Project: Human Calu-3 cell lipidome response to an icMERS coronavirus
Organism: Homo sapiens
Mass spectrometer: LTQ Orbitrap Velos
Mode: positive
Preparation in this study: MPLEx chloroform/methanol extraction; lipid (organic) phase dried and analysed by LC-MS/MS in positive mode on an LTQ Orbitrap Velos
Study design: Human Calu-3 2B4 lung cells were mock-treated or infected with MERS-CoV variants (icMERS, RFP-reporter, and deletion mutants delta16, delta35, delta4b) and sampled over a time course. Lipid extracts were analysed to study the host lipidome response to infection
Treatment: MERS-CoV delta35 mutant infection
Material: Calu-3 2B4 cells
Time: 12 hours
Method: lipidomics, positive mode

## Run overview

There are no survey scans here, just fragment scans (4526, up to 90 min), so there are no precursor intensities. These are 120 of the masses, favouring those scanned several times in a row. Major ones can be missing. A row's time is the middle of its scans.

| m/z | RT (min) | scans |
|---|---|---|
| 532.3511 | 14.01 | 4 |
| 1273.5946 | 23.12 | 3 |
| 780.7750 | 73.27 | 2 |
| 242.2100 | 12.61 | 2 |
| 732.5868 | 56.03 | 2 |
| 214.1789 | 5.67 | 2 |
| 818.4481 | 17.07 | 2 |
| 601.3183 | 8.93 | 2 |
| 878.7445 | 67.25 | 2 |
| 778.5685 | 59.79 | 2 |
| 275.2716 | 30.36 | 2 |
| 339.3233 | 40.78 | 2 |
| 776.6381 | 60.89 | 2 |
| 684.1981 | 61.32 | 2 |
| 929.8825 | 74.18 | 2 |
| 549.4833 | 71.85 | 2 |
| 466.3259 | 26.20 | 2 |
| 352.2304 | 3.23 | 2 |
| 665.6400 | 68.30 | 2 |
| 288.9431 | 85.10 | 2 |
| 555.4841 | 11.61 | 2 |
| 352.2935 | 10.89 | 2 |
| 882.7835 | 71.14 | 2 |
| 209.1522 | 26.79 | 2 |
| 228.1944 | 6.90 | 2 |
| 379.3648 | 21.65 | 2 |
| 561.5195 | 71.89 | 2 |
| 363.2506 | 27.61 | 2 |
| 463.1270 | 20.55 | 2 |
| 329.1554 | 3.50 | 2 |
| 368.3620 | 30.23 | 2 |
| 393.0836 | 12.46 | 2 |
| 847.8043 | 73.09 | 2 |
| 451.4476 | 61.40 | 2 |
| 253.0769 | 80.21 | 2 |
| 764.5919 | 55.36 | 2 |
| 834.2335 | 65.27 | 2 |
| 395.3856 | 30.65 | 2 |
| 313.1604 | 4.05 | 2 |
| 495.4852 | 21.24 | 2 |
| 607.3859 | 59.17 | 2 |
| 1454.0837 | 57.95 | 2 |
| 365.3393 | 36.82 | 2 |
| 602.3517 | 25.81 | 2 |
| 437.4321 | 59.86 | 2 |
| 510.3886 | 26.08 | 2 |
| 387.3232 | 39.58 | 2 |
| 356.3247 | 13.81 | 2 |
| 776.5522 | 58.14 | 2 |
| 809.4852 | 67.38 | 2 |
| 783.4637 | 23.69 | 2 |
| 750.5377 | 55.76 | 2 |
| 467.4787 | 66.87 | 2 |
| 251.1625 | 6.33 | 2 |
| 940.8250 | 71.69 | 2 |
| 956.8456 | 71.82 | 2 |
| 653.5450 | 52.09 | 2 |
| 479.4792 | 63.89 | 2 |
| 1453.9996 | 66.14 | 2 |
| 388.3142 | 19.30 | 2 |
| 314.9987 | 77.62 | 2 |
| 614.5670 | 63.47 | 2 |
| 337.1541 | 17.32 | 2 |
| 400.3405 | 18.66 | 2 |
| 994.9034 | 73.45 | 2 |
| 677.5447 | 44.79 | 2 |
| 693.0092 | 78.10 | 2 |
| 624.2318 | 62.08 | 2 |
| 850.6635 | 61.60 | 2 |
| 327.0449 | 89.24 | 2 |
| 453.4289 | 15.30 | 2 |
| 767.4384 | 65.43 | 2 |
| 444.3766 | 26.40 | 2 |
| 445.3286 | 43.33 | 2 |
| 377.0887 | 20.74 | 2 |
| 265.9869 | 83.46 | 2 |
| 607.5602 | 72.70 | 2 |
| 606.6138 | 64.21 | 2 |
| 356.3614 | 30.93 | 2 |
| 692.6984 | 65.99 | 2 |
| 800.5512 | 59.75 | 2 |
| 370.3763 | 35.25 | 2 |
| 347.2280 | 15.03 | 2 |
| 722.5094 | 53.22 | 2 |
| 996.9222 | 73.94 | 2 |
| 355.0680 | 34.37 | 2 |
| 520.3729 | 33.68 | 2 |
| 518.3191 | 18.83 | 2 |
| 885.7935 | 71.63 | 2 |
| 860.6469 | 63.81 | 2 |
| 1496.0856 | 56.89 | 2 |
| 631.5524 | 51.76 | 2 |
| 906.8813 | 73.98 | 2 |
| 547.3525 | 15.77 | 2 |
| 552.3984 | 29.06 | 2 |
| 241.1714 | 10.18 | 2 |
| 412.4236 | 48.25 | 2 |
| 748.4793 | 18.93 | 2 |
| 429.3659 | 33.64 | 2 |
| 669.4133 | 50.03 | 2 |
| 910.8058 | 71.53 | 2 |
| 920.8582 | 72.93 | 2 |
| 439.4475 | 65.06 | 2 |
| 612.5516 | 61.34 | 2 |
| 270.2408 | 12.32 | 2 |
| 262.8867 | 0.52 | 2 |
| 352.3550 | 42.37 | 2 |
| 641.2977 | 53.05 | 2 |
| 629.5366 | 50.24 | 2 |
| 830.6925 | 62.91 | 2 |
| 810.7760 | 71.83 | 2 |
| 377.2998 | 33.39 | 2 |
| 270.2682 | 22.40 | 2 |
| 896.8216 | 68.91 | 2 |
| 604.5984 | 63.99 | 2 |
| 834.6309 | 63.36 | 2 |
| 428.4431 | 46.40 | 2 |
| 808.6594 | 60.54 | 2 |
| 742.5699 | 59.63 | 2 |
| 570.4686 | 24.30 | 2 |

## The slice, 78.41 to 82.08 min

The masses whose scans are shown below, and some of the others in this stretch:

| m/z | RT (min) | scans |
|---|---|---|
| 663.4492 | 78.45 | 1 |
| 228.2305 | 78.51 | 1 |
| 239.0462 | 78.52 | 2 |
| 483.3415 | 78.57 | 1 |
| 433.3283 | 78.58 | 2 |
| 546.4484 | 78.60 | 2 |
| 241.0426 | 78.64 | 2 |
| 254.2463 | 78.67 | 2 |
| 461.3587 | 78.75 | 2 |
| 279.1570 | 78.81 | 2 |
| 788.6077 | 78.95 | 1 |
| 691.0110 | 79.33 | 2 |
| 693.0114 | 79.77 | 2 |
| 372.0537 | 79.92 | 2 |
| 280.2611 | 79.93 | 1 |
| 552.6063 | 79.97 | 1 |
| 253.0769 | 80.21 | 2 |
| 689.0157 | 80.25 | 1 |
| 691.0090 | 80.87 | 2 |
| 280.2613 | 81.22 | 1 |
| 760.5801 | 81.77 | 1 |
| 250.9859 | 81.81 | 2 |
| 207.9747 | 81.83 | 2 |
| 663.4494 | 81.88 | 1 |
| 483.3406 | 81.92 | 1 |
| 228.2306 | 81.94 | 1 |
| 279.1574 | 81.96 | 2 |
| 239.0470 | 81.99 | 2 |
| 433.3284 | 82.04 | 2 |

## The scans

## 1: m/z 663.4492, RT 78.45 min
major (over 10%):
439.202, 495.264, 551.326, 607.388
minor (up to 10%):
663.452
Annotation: Tentatively Tris(2,4-di-tert-butylphenyl)phosphate, CC(C)(C)c1ccc(OP(=O)(Oc2ccc(C(C)(C)C)cc2C(C)(C)C)Oc2ccc(C(C)(C)C)cc2C(C)(C)C)c(C(C)(C)C)c1 (C42H63O4P, [M+H]+). (p = 0.54). Likely class: Organic phosphoric acids and derivatives.
Structure candidates for C42H63O4P [M+H]+, most likely first:
  0.54 Tris(2,4-di-tert-butylphenyl)phosphate, CC(C)(C)c1ccc(OP(=O)(Oc2ccc(C(C)(C)C)cc2C(C)(C)C)Oc2ccc(C(C)(C)C)cc2C(C)(C)C)c(C(C)(C)C)c1
  0.04 tris(3,5-ditert-butylphenyl) phosphate, CC(C)(C)c1cc(OP(=O)(Oc2cc(C(C)(C)C)cc(C(C)(C)C)c2)Oc2cc(C(C)(C)C)cc(C(C)(C)C)c2)cc(C(C)(C)C)c1
  0.42 other
Peak assignments:
  m/z 439.202 C26H32O4P+
  m/z 495.264 C30H40O4P+ (loss of C12H24)
  m/z 551.326 C34H48O4P+ (loss of C8H16)
  m/z 607.388 C38H56O4P+ (loss of C4H8)
  m/z 663.452 C42H64O4P+ precursor

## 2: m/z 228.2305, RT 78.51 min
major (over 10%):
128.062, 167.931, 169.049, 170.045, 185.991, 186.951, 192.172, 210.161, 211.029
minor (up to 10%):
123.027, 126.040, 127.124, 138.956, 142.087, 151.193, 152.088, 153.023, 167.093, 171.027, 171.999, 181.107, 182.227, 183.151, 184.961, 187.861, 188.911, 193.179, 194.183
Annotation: Tentative composition C14H30NO+. Much of the strong signal is not assigned to this ion.

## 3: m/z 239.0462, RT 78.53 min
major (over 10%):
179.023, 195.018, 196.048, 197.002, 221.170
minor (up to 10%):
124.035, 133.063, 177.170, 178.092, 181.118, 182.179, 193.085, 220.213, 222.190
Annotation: Reads as inorganic or metal-containing ion. This scan alone may not settle the call. (p = 0.77)

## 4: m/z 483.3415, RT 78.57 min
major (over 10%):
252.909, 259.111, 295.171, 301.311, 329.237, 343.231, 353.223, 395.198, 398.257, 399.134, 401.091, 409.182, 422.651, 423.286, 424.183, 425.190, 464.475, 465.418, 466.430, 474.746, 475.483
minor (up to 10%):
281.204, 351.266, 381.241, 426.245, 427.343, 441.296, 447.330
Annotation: Tentative composition C29H48NaO4+. Another ion of the same compound would help confirm this.

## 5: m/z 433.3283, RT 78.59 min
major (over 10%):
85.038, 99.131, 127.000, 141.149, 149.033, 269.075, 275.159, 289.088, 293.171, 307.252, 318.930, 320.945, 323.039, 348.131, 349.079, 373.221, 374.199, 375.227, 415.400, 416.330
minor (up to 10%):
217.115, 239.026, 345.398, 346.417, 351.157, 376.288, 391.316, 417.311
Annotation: Tentative composition C27H45O4+. Much of the strong signal is not assigned to this ion.

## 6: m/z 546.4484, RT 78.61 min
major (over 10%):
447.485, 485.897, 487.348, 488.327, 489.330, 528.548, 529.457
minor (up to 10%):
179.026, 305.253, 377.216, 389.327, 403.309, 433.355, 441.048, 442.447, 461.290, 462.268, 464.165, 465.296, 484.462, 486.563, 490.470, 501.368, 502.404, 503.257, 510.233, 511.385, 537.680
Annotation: Tentative composition C34H60NO4+. This scan alone may not settle the call. Much of the strong signal is not assigned to this ion.

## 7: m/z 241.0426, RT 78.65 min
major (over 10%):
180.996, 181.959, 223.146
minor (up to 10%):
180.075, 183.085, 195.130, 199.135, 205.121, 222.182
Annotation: Reads as inorganic or metal-containing ion. This scan alone may not settle the call. (p = 0.78)

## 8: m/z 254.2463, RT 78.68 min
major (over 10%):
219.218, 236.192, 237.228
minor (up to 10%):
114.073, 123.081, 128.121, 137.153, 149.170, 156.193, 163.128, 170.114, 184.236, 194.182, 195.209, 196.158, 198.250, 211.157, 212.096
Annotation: The ion is C16H32NO+. This scan alone may not settle the call. Much of the strong signal is not assigned to this ion.

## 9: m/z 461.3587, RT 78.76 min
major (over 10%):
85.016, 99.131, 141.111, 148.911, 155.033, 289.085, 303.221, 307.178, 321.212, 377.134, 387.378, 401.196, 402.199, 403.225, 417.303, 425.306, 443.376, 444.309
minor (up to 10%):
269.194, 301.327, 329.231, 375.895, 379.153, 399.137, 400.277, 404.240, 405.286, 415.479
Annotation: Tentative composition C29H49O4+. This scan alone may not settle the call. Much of the strong signal is not assigned to this ion.

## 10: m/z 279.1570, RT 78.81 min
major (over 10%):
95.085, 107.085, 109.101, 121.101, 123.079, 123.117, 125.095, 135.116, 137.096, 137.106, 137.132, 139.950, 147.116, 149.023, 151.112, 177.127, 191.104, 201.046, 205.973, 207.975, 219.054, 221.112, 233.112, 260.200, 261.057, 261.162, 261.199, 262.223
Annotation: The ion is C16H23O4+.

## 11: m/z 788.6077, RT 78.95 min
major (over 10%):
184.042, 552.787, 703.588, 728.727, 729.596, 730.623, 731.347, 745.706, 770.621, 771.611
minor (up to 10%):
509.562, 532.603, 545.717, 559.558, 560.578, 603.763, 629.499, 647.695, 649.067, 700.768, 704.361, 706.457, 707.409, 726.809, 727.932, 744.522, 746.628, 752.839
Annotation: Tentative composition C44H87NO8P+. This scan alone may not settle the call.

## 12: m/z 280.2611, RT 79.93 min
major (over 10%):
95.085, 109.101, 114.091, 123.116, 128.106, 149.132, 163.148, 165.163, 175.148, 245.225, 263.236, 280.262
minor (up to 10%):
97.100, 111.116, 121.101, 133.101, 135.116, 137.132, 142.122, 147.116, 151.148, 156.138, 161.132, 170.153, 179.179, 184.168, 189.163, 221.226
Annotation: Ion C18H34NO+, likely [M+H]+ of C18H33NO; structure open. (p = 0.88).
Peak assignments:
  m/z 95.085 C7H11+ (loss of C11H23NO)
  m/z 97.100 C7H13+ (loss of C11H21NO)
  m/z 109.101 C8H13+ (loss of C10H21NO)
  m/z 111.116 C8H15+ (loss of C10H19NO)
  m/z 114.091 C6H12NO+ (loss of C12H22)
  m/z 121.101 C9H13+ (loss of C9H21NO)
  m/z 123.116 C9H15+ (loss of C9H19NO)
  m/z 128.106 C7H14NO+ (loss of C11H20)
  m/z 133.101 C10H13+
  m/z 135.116 C10H15+ (loss of C8H19NO)
  m/z 137.132 C10H17+ (loss of C8H17NO)
  m/z 142.122 C8H16NO+ (loss of C10H18)
  m/z 147.116 C11H15+
  m/z 149.132 C11H17+ (loss of C7H17NO)
  m/z 151.148 C11H19+ (loss of C7H15NO)
  m/z 156.138 C9H18NO+ (loss of C9H16)
  m/z 163.148 C12H19+ (loss of C6H15NO)
  m/z 165.163 C12H21+ (loss of C6H13NO)
  m/z 170.153 C10H20NO+ (loss of C8H14)
  m/z 179.179 C13H23+ (loss of C5H11NO)
  m/z 184.168 C11H22NO+ (loss of C7H12)
  m/z 221.226 C16H29+ (loss of C2H5NO)
  m/z 245.225 C18H29+ (loss of H2O + NH3)
  m/z 263.236 C18H31O+ (loss of NH3)
  m/z 280.262 C18H34NO+ precursor

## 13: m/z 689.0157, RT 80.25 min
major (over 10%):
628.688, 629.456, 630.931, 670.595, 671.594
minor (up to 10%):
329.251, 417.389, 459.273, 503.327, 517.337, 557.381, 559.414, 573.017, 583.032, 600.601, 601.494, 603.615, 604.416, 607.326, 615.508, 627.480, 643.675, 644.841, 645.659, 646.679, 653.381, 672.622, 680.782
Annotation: Reads as inorganic or metal-containing ion. This scan alone may not settle the call. (p = 0.70)

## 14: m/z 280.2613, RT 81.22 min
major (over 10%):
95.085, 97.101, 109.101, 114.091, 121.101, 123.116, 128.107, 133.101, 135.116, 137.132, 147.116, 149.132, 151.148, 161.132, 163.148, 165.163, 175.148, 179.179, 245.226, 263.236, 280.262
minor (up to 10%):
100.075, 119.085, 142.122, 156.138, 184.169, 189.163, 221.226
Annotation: Ion C18H34NO+, likely [M+H]+ of C18H33NO; structure open. (p = 0.88). Likely class: Fatty Acyls.
Peak assignments:
  m/z 95.085 C7H11+ (loss of C11H23NO)
  m/z 97.101 C7H13+ (loss of C11H21NO)
  m/z 100.075 C5H10NO+ (loss of C13H24)
  m/z 109.101 C8H13+ (loss of C10H21NO)
  m/z 114.091 C6H12NO+ (loss of C12H22)
  m/z 119.085 C9H11+
  m/z 121.101 C9H13+ (loss of C9H21NO)
  m/z 123.116 C9H15+ (loss of C9H19NO)
  m/z 128.107 C7H14NO+ (loss of C11H20)
  m/z 133.101 C10H13+
  m/z 135.116 C10H15+ (loss of C8H19NO)
  m/z 137.132 C10H17+ (loss of C8H17NO)
  m/z 142.122 C8H16NO+ (loss of C10H18)
  m/z 147.116 C11H15+
  m/z 149.132 C11H17+ (loss of C7H17NO)
  m/z 151.148 C11H19+ (loss of C7H15NO)
  m/z 156.138 C9H18NO+ (loss of C9H16)
  m/z 163.148 C12H19+ (loss of C6H15NO)
  m/z 165.163 C12H21+ (loss of C6H13NO)
  m/z 179.179 C13H23+ (loss of C5H11NO)
  m/z 184.169 C11H22NO+ (loss of C7H12)
  m/z 221.226 C16H29+ (loss of C2H5NO)
  m/z 245.226 C18H29+ (loss of H2O + NH3)
  m/z 263.236 C18H31O+ (loss of NH3)
  m/z 280.262 C18H34NO+ precursor

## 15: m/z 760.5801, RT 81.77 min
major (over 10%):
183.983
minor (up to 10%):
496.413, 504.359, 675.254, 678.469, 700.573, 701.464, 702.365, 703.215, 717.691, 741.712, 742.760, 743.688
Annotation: Tentative composition C42H83NO8P+. This scan alone may not settle the call. Much of the strong signal is not assigned to this ion.

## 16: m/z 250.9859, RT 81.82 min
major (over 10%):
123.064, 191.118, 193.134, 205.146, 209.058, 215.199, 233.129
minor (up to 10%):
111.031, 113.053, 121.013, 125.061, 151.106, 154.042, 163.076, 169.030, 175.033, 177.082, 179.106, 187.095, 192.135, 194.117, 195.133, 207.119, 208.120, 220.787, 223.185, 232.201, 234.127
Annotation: Reads as inorganic or metal-containing ion. This scan alone may not settle the call. (p = 0.78)

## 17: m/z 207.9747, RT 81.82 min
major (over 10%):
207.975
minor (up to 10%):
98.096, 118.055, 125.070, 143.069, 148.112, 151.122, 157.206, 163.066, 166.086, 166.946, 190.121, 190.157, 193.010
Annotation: No confident formula. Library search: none.

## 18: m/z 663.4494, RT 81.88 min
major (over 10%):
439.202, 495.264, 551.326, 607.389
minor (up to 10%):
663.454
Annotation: Tentatively Tris(2,4-di-tert-butylphenyl)phosphate, CC(C)(C)c1ccc(OP(=O)(Oc2ccc(C(C)(C)C)cc2C(C)(C)C)Oc2ccc(C(C)(C)C)cc2C(C)(C)C)c(C(C)(C)C)c1 (C42H63O4P, [M+H]+). (p = 0.54). Likely class: Organic phosphoric acids and derivatives.
Structure candidates for C42H63O4P [M+H]+, most likely first:
  0.54 Tris(2,4-di-tert-butylphenyl)phosphate, CC(C)(C)c1ccc(OP(=O)(Oc2ccc(C(C)(C)C)cc2C(C)(C)C)Oc2ccc(C(C)(C)C)cc2C(C)(C)C)c(C(C)(C)C)c1
  0.04 tris(3,5-ditert-butylphenyl) phosphate, CC(C)(C)c1cc(OP(=O)(Oc2cc(C(C)(C)C)cc(C(C)(C)C)c2)Oc2cc(C(C)(C)C)cc(C(C)(C)C)c2)cc(C(C)(C)C)c1
  0.42 other
Peak assignments:
  m/z 439.202 C26H32O4P+
  m/z 495.264 C30H40O4P+ (loss of C12H24)
  m/z 551.326 C34H48O4P+ (loss of C8H16)
  m/z 607.389 C38H56O4P+ (loss of C4H8)
  m/z 663.454 C42H64O4P+ precursor

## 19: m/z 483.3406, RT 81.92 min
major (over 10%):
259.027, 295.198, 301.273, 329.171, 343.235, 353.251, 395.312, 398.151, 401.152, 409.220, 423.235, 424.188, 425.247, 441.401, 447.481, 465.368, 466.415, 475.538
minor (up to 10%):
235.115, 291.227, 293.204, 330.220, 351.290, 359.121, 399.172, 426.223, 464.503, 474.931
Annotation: Tentative composition C29H48NaO4+. Another ion of the same compound would help confirm this.

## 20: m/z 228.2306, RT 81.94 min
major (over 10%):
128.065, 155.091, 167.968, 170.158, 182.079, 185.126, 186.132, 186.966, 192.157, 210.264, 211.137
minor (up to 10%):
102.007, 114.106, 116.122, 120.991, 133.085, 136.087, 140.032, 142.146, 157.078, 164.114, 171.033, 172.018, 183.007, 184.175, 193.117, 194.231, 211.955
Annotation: Tentative composition C14H30NO+. Much of the strong signal is not assigned to this ion.

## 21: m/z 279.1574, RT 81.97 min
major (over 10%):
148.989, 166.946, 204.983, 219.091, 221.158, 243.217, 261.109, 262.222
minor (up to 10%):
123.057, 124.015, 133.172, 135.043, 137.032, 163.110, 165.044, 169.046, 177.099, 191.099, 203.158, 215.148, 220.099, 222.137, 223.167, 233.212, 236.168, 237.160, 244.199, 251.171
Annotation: Tentative composition C16H23O4+. This scan alone may not settle the call. Much of the strong signal is not assigned to this ion.

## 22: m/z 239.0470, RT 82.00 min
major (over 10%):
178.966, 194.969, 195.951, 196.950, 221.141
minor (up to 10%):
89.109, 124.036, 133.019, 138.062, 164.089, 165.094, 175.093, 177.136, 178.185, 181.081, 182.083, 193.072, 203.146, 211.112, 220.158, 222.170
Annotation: Reads as inorganic or metal-containing ion. This scan alone may not settle the call. (p = 0.77)

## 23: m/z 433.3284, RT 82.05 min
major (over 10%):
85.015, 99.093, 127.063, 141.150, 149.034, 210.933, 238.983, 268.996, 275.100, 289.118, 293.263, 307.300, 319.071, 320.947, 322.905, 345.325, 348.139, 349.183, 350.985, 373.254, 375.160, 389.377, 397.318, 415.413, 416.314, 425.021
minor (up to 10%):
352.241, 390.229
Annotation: Tentative composition C27H45O4+. This scan alone may not settle the call. Much of the strong signal is not assigned to this ion.

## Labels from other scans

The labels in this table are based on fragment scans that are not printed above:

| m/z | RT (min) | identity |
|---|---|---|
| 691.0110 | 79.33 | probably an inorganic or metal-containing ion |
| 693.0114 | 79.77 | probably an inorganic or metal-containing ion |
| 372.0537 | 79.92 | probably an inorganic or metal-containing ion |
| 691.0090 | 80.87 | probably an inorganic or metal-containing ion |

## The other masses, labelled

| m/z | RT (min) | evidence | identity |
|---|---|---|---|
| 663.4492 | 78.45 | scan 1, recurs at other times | tentatively Tris(2,4-di-tert-butylphenyl)phosphate, C42H63O4P [M+H]+, usually a lab contaminant (perhaps background, or a peak's tail) |
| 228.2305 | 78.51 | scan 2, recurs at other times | tentatively C14H30NO+ (the spectrum may be mixed) (perhaps background, or a peak's tail) |
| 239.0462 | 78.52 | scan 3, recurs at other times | probably an inorganic or metal-containing ion (perhaps background, or a peak's tail) |
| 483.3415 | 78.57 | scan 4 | tentatively C29H48NaO4+ |
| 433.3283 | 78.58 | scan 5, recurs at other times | tentatively C27H45O4+ (the spectrum may be mixed) (perhaps background, or a peak's tail) |
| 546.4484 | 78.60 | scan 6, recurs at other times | tentatively C34H60NO4+ (the spectrum may be mixed) (perhaps background, or a peak's tail) |
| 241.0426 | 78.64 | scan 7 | probably an inorganic or metal-containing ion |
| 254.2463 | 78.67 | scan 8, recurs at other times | probably C16H32NO+ (the spectrum may be mixed) (perhaps background, or a peak's tail) |
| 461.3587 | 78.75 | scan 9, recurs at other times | tentatively C29H49O4+ (the spectrum may be mixed) (perhaps background, or a peak's tail) |
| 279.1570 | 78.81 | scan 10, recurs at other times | probably C16H23O4+ (perhaps background, or a peak's tail) |
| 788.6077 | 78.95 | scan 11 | tentatively C44H87NO8P+ |
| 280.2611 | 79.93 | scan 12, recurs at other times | probably C18H33NO [M+H]+ (perhaps background, or a peak's tail) |
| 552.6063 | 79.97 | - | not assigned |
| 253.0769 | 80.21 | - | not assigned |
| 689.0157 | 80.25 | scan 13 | probably an inorganic or metal-containing ion |
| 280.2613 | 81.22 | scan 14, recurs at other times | probably C18H33NO [M+H]+ (perhaps background, or a peak's tail) |
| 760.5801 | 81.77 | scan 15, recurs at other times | tentatively C42H83NO8P+ (the spectrum may be mixed) (perhaps background, or a peak's tail) |
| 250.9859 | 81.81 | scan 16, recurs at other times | probably an inorganic or metal-containing ion (perhaps background, or a peak's tail) |
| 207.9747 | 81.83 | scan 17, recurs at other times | not assigned (perhaps background, or a peak's tail) |
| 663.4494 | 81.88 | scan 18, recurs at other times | tentatively Tris(2,4-di-tert-butylphenyl)phosphate, C42H63O4P [M+H]+, usually a lab contaminant (perhaps background, or a peak's tail) |
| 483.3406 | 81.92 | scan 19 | tentatively C29H48NaO4+ |
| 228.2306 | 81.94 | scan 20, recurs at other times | tentatively C14H30NO+ (the spectrum may be mixed) (perhaps background, or a peak's tail) |
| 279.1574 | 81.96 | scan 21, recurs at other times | tentatively C16H23O4+ (the spectrum may be mixed) (perhaps background, or a peak's tail) |
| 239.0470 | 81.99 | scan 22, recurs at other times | probably an inorganic or metal-containing ion (perhaps background, or a peak's tail) |
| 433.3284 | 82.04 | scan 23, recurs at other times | tentatively C27H45O4+ (the spectrum may be mixed) (perhaps background, or a peak's tail) |